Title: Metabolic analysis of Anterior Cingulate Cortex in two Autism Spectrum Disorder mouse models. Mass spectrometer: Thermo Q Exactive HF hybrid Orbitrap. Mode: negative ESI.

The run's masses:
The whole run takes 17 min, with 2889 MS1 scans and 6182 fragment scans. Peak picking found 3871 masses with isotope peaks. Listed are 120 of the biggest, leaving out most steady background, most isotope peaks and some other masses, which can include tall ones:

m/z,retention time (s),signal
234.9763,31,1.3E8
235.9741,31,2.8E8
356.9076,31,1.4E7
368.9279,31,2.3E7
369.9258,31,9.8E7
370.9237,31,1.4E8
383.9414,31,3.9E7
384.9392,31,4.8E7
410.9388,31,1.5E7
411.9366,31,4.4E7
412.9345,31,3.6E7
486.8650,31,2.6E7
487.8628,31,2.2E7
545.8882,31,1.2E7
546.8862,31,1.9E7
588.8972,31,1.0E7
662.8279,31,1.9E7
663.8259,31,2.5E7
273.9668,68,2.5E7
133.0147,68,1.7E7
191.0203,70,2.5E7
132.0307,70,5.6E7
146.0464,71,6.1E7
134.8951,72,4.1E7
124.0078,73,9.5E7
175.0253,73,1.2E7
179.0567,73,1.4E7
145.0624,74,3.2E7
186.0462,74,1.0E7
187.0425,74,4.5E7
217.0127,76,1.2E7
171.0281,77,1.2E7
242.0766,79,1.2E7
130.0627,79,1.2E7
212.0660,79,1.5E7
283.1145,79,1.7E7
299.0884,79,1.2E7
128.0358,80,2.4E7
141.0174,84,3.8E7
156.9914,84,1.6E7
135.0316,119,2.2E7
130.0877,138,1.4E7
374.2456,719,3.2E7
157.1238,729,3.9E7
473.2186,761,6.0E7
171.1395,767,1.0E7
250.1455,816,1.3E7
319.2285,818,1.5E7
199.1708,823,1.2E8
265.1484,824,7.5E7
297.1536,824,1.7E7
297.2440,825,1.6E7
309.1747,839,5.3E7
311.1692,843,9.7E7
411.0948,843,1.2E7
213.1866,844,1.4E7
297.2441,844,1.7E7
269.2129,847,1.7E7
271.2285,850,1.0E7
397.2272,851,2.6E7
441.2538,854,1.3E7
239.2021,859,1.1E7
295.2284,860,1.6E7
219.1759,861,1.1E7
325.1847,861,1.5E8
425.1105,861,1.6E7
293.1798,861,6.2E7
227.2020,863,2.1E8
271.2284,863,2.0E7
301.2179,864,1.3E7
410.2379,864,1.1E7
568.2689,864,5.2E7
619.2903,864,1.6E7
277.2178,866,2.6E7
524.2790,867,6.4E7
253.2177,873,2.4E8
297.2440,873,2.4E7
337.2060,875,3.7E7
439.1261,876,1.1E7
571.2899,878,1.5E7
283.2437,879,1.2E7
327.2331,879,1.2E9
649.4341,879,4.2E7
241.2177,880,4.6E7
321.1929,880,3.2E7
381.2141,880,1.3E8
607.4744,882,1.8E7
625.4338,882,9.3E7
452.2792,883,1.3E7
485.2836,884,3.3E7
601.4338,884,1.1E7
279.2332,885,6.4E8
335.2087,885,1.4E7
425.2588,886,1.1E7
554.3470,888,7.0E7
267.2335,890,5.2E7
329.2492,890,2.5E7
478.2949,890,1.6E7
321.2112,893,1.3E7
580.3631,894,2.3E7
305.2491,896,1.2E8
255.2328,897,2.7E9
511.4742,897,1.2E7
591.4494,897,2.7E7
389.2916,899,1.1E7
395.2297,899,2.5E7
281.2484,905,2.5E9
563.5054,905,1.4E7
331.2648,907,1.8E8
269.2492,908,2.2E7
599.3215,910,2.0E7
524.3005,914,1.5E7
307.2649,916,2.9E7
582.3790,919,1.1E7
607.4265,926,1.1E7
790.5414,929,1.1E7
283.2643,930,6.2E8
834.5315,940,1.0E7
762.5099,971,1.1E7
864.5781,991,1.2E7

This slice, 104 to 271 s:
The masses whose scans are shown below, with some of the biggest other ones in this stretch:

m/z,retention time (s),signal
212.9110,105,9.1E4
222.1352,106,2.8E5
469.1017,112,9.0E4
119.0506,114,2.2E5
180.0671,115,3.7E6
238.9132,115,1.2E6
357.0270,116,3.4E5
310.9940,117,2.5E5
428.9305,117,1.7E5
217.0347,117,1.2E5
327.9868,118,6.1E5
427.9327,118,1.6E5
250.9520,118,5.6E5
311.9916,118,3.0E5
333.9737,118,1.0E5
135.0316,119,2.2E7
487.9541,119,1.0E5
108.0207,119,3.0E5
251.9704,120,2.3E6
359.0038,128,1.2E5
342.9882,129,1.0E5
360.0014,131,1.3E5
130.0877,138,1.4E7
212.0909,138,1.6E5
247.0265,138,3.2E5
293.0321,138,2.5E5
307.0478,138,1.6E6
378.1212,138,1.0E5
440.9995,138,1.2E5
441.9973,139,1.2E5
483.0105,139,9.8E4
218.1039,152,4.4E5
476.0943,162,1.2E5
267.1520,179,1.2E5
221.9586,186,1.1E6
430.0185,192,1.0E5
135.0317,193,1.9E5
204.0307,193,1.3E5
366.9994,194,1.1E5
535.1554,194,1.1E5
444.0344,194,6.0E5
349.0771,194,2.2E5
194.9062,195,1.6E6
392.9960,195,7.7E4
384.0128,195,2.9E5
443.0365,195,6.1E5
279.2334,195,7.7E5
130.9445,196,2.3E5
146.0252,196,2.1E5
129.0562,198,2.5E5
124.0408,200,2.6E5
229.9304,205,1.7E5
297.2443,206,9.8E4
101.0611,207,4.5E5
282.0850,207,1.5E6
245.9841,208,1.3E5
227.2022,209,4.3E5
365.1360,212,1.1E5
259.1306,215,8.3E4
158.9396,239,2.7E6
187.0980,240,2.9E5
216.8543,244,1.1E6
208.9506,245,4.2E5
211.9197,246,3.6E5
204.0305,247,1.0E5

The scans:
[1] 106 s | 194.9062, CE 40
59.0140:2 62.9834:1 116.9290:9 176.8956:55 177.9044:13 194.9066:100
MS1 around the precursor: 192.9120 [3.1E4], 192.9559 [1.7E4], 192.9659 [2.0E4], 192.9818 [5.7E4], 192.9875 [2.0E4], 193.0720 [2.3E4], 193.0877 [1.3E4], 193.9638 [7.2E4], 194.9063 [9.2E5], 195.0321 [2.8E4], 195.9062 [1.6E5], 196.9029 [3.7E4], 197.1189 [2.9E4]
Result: Likely inorganic or metal-containing ion.

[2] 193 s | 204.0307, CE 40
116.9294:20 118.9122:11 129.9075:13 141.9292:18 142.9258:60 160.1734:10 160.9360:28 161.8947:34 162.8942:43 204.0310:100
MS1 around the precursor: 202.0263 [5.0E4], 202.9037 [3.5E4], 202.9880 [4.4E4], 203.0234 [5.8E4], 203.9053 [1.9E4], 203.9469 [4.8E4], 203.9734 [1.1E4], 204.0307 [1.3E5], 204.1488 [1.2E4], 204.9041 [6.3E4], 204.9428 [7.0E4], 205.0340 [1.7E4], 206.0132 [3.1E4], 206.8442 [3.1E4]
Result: Likely inorganic or metal-containing ion.

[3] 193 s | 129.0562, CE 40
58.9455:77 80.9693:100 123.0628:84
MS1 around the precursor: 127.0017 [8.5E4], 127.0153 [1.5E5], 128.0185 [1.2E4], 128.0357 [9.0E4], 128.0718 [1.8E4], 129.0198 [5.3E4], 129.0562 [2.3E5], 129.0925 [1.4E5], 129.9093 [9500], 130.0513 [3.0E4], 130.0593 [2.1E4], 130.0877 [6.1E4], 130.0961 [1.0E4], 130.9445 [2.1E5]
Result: The ion is C6H9O3-. Some main peaks are unassigned, so the spectrum may be mixed.

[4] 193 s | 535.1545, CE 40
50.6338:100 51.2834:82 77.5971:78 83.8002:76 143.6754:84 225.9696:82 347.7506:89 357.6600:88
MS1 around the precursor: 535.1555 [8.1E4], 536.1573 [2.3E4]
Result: The ion is C20H23N8O10-. This scan alone may not settle the call. Some main peaks are unassigned, so the spectrum may be mixed.

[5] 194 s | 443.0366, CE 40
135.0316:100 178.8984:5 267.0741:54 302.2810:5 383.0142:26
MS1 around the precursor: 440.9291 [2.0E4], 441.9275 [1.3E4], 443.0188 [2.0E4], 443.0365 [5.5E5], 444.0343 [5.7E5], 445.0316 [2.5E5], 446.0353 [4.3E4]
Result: Neutral losses: C2H4O2 to 383.0142. Formula candidates: C17H17Cl2N4O4S- 0.16. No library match.

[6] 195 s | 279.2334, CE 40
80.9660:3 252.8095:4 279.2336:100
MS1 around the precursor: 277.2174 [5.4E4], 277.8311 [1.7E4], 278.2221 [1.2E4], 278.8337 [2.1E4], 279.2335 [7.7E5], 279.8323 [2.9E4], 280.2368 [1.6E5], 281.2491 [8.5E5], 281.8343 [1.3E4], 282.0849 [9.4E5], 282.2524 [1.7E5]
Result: Ion formula probably C18H31O2-. Another ion of the same compound would help confirm this.

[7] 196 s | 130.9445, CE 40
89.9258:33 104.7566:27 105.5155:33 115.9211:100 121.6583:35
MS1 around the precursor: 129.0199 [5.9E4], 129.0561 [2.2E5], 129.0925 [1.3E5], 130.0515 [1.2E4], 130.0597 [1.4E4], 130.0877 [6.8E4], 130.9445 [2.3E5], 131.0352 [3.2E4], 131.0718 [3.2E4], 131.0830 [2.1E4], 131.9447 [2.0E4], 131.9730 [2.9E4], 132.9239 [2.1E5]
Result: Likely inorganic or metal-containing ion. This scan alone may not settle the call.

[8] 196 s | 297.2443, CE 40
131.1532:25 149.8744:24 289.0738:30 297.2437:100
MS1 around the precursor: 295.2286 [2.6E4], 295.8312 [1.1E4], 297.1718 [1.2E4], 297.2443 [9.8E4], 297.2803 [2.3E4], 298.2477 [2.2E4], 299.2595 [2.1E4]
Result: The ion is C18H33O3-.

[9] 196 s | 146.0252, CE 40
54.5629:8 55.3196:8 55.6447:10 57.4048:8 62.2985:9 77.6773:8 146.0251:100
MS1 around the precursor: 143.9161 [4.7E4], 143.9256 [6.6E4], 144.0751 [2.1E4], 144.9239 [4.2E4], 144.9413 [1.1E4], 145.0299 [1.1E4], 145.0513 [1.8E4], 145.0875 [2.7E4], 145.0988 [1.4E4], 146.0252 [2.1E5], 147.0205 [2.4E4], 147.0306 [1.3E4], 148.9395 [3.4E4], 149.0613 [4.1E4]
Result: Ion formula probably C8H4NO2-. This scan alone may not settle the call.

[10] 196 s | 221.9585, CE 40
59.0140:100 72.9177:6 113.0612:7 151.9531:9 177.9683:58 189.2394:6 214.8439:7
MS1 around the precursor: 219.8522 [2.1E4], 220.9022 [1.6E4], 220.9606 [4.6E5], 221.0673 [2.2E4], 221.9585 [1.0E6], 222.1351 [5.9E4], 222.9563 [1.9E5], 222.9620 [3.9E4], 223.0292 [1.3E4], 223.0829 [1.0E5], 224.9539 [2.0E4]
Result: Neutral losses: CO2 to 177.9683. Formula: undetermined. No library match.

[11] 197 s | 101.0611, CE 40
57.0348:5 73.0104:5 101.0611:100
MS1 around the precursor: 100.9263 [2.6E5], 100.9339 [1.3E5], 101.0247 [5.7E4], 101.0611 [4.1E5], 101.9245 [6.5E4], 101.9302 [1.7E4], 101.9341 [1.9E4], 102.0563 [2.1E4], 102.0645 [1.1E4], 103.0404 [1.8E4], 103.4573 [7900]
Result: The ion is C5H9O2-. This scan alone may not settle the call. The spectrum may be mixed.

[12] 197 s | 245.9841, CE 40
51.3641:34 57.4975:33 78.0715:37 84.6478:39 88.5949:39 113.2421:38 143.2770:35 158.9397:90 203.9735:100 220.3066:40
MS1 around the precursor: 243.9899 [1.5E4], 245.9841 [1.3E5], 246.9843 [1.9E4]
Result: Likely inorganic or metal-containing ion. This scan alone may not settle the call.

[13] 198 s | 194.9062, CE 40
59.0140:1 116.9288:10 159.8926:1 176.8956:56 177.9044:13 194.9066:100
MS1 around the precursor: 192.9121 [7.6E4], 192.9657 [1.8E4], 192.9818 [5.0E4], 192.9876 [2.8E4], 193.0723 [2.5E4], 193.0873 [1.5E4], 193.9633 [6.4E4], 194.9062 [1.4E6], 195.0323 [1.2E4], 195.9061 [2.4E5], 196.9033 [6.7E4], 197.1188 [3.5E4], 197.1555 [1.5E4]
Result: Likely inorganic or metal-containing ion.

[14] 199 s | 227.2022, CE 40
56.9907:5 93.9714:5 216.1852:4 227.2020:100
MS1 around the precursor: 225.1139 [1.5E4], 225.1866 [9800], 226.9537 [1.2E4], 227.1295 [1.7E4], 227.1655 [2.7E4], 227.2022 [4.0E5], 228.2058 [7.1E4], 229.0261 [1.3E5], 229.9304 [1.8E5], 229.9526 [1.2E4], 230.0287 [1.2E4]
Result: Ion formula probably C14H27O2-.

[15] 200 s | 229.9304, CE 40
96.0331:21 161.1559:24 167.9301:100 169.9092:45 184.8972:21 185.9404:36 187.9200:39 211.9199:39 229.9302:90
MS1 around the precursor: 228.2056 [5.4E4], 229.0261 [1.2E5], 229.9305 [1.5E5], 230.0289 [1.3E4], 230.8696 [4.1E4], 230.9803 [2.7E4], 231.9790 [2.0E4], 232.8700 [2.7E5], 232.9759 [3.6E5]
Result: Likely inorganic or metal-containing ion.

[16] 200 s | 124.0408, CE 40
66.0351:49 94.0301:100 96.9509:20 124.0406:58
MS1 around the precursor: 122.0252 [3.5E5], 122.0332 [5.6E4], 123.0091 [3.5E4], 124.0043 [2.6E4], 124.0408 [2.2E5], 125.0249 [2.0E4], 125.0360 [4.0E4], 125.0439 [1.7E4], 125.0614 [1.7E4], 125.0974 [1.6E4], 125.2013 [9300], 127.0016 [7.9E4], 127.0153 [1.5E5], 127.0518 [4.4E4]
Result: Ion C6H6NO2-, likely [M-H]- of C6H7NO2; structure open.
Peak assignments:
m/z 124.0406 precursor
m/z 94.0301 C5H4NO- (loss of CH2O)
m/z 66.0351 C4H4N- (loss of C2H2O2)
Candidates for C6H7NO2 [M-H]-, with the chance of each:
0.14 5-(hydroxymethyl)-1H-pyrrole-2-carbaldehyde, O=Cc1ccc(CO)[nH]1
0.06 2-hydroxy-1-(1H-pyrrol-2-yl)ethanone, O=C(CO)c1ccc[nH]1 (in silico)
0.06 6-(hydroxymethyl)pyridin-3-ol, OCc1ccc(O)cn1
0.74 something else

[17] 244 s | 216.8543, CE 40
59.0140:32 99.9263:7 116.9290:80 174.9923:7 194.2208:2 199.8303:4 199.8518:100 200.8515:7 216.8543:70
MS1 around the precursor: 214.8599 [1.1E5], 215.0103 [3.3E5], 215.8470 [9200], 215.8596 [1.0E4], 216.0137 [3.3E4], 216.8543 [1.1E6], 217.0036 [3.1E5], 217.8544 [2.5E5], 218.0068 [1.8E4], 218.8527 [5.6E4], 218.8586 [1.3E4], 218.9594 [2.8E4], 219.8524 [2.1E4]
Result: Likely inorganic or metal-containing ion.

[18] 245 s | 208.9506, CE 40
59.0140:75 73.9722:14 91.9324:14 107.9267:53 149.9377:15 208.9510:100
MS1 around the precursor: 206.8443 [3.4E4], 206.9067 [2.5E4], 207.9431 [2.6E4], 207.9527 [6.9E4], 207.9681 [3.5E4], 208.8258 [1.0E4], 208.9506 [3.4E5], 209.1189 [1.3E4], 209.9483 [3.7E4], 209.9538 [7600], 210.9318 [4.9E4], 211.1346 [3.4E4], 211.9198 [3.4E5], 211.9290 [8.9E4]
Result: Likely inorganic or metal-containing ion.

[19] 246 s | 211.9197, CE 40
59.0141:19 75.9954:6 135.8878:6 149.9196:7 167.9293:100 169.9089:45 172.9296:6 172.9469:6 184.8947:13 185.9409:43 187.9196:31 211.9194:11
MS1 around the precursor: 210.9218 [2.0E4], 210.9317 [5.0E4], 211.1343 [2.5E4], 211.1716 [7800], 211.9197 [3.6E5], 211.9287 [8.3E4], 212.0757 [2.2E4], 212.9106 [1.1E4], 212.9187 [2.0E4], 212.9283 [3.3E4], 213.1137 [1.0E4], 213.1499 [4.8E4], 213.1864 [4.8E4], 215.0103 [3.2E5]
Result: Likely inorganic or metal-containing ion.

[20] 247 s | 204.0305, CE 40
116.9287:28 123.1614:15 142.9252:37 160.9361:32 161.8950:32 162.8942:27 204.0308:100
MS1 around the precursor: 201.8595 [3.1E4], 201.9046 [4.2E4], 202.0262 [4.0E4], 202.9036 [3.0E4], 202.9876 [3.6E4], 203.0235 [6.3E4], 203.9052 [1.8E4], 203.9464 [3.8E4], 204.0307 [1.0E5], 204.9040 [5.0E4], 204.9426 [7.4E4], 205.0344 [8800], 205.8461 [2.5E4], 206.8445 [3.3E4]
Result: Likely inorganic or metal-containing ion.

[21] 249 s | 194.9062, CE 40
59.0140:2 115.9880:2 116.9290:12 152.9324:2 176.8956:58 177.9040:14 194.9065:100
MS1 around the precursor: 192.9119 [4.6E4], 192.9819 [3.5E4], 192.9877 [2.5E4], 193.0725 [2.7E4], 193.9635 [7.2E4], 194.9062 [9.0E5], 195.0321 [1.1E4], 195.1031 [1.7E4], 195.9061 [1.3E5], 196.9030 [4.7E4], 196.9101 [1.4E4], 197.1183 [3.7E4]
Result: Likely inorganic or metal-containing ion.

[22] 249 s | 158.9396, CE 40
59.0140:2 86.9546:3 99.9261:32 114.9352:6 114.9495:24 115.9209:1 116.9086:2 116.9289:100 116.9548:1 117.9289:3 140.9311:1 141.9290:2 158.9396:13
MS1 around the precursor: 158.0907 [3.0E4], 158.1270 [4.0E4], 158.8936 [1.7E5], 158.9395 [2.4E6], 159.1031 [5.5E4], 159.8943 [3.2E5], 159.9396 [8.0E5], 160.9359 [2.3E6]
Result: Likely inorganic or metal-containing ion.

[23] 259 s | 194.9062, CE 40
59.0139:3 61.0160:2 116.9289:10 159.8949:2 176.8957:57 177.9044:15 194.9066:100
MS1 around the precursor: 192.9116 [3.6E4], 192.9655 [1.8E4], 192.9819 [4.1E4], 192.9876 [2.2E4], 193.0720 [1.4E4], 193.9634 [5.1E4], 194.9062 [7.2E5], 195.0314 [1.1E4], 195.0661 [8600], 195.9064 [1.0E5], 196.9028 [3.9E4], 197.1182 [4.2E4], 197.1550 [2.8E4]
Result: Likely inorganic or metal-containing ion.

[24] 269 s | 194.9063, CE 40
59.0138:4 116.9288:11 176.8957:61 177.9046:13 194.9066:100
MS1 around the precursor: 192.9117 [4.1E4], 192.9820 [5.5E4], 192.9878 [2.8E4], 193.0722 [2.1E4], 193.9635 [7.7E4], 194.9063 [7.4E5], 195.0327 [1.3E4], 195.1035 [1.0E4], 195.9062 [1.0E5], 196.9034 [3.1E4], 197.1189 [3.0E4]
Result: Likely inorganic or metal-containing ion.

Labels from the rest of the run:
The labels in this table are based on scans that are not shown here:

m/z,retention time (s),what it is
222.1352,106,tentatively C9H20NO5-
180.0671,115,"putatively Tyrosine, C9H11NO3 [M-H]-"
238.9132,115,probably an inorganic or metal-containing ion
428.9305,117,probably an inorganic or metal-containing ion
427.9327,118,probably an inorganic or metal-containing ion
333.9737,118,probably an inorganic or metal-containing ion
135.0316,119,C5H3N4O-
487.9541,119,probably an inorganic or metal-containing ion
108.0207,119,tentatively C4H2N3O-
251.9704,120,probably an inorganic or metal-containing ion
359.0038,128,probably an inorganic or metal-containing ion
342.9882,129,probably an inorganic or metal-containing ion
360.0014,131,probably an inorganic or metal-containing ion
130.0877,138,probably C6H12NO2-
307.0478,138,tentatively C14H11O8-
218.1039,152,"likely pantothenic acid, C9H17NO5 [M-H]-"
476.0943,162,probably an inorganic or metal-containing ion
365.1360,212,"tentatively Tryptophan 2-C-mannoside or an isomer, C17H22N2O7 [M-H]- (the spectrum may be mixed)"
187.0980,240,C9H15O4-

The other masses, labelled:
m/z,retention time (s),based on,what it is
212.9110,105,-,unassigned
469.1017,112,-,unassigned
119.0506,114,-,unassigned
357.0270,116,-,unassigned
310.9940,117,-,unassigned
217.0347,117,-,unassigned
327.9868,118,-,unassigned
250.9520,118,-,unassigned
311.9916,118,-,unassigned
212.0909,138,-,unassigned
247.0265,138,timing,probably [M-H]- of the molecule that gives 307.0478 (tentatively C12H8O6)
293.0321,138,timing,probably [M+HCOO]- of the molecule that gives 307.0478 (tentatively C12H8O6)
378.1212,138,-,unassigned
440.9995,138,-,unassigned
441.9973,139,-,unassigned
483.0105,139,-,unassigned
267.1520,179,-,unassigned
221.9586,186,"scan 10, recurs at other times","unassigned (perhaps background, or a peak's tail)"
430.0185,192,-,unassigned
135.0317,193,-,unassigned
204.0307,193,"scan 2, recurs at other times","probably an inorganic or metal-containing ion (perhaps background, or a peak's tail)"
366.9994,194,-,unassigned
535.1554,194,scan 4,probably C20H23N8O10- (the spectrum may be mixed)
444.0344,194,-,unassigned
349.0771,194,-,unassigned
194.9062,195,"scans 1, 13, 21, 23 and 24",probably an inorganic or metal-containing ion
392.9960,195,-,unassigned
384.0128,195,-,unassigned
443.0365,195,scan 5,unassigned
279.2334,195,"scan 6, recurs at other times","tentatively C18H31O2- (perhaps background, or a peak's tail)"
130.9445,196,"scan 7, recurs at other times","probably an inorganic or metal-containing ion (perhaps background, or a peak's tail)"
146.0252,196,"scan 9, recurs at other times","tentatively C8H4NO2- (perhaps background, or a peak's tail)"
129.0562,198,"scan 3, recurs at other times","probably C6H9O3- (the spectrum may be mixed) (perhaps background, or a peak's tail)"
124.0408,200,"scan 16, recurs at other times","probably C6H7NO2 [M-H]- (perhaps background, or a peak's tail)"
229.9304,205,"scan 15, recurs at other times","probably an inorganic or metal-containing ion (perhaps background, or a peak's tail)"
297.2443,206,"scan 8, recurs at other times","probably C18H33O3- (perhaps background, or a peak's tail)"
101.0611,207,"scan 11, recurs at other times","probably C5H9O2- (the spectrum may be mixed) (perhaps background, or a peak's tail)"
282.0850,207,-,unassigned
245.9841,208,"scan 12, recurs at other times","probably an inorganic or metal-containing ion (perhaps background, or a peak's tail)"
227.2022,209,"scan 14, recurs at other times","tentatively C14H27O2- (perhaps background, or a peak's tail)"
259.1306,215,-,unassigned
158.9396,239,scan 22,probably an inorganic or metal-containing ion
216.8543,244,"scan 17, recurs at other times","probably an inorganic or metal-containing ion (perhaps background, or a peak's tail)"
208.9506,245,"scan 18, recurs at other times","probably an inorganic or metal-containing ion (perhaps background, or a peak's tail)"
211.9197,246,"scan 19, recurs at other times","probably an inorganic or metal-containing ion (perhaps background, or a peak's tail)"
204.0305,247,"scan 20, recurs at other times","probably an inorganic or metal-containing ion (perhaps background, or a peak's tail)"

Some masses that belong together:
- At 138 s, 3 masses probably come from one molecule, C12H8O6: 307.0478 [M+CH3COO]-, 247.0265 [M-H]- and 293.0321 [M+HCOO]-.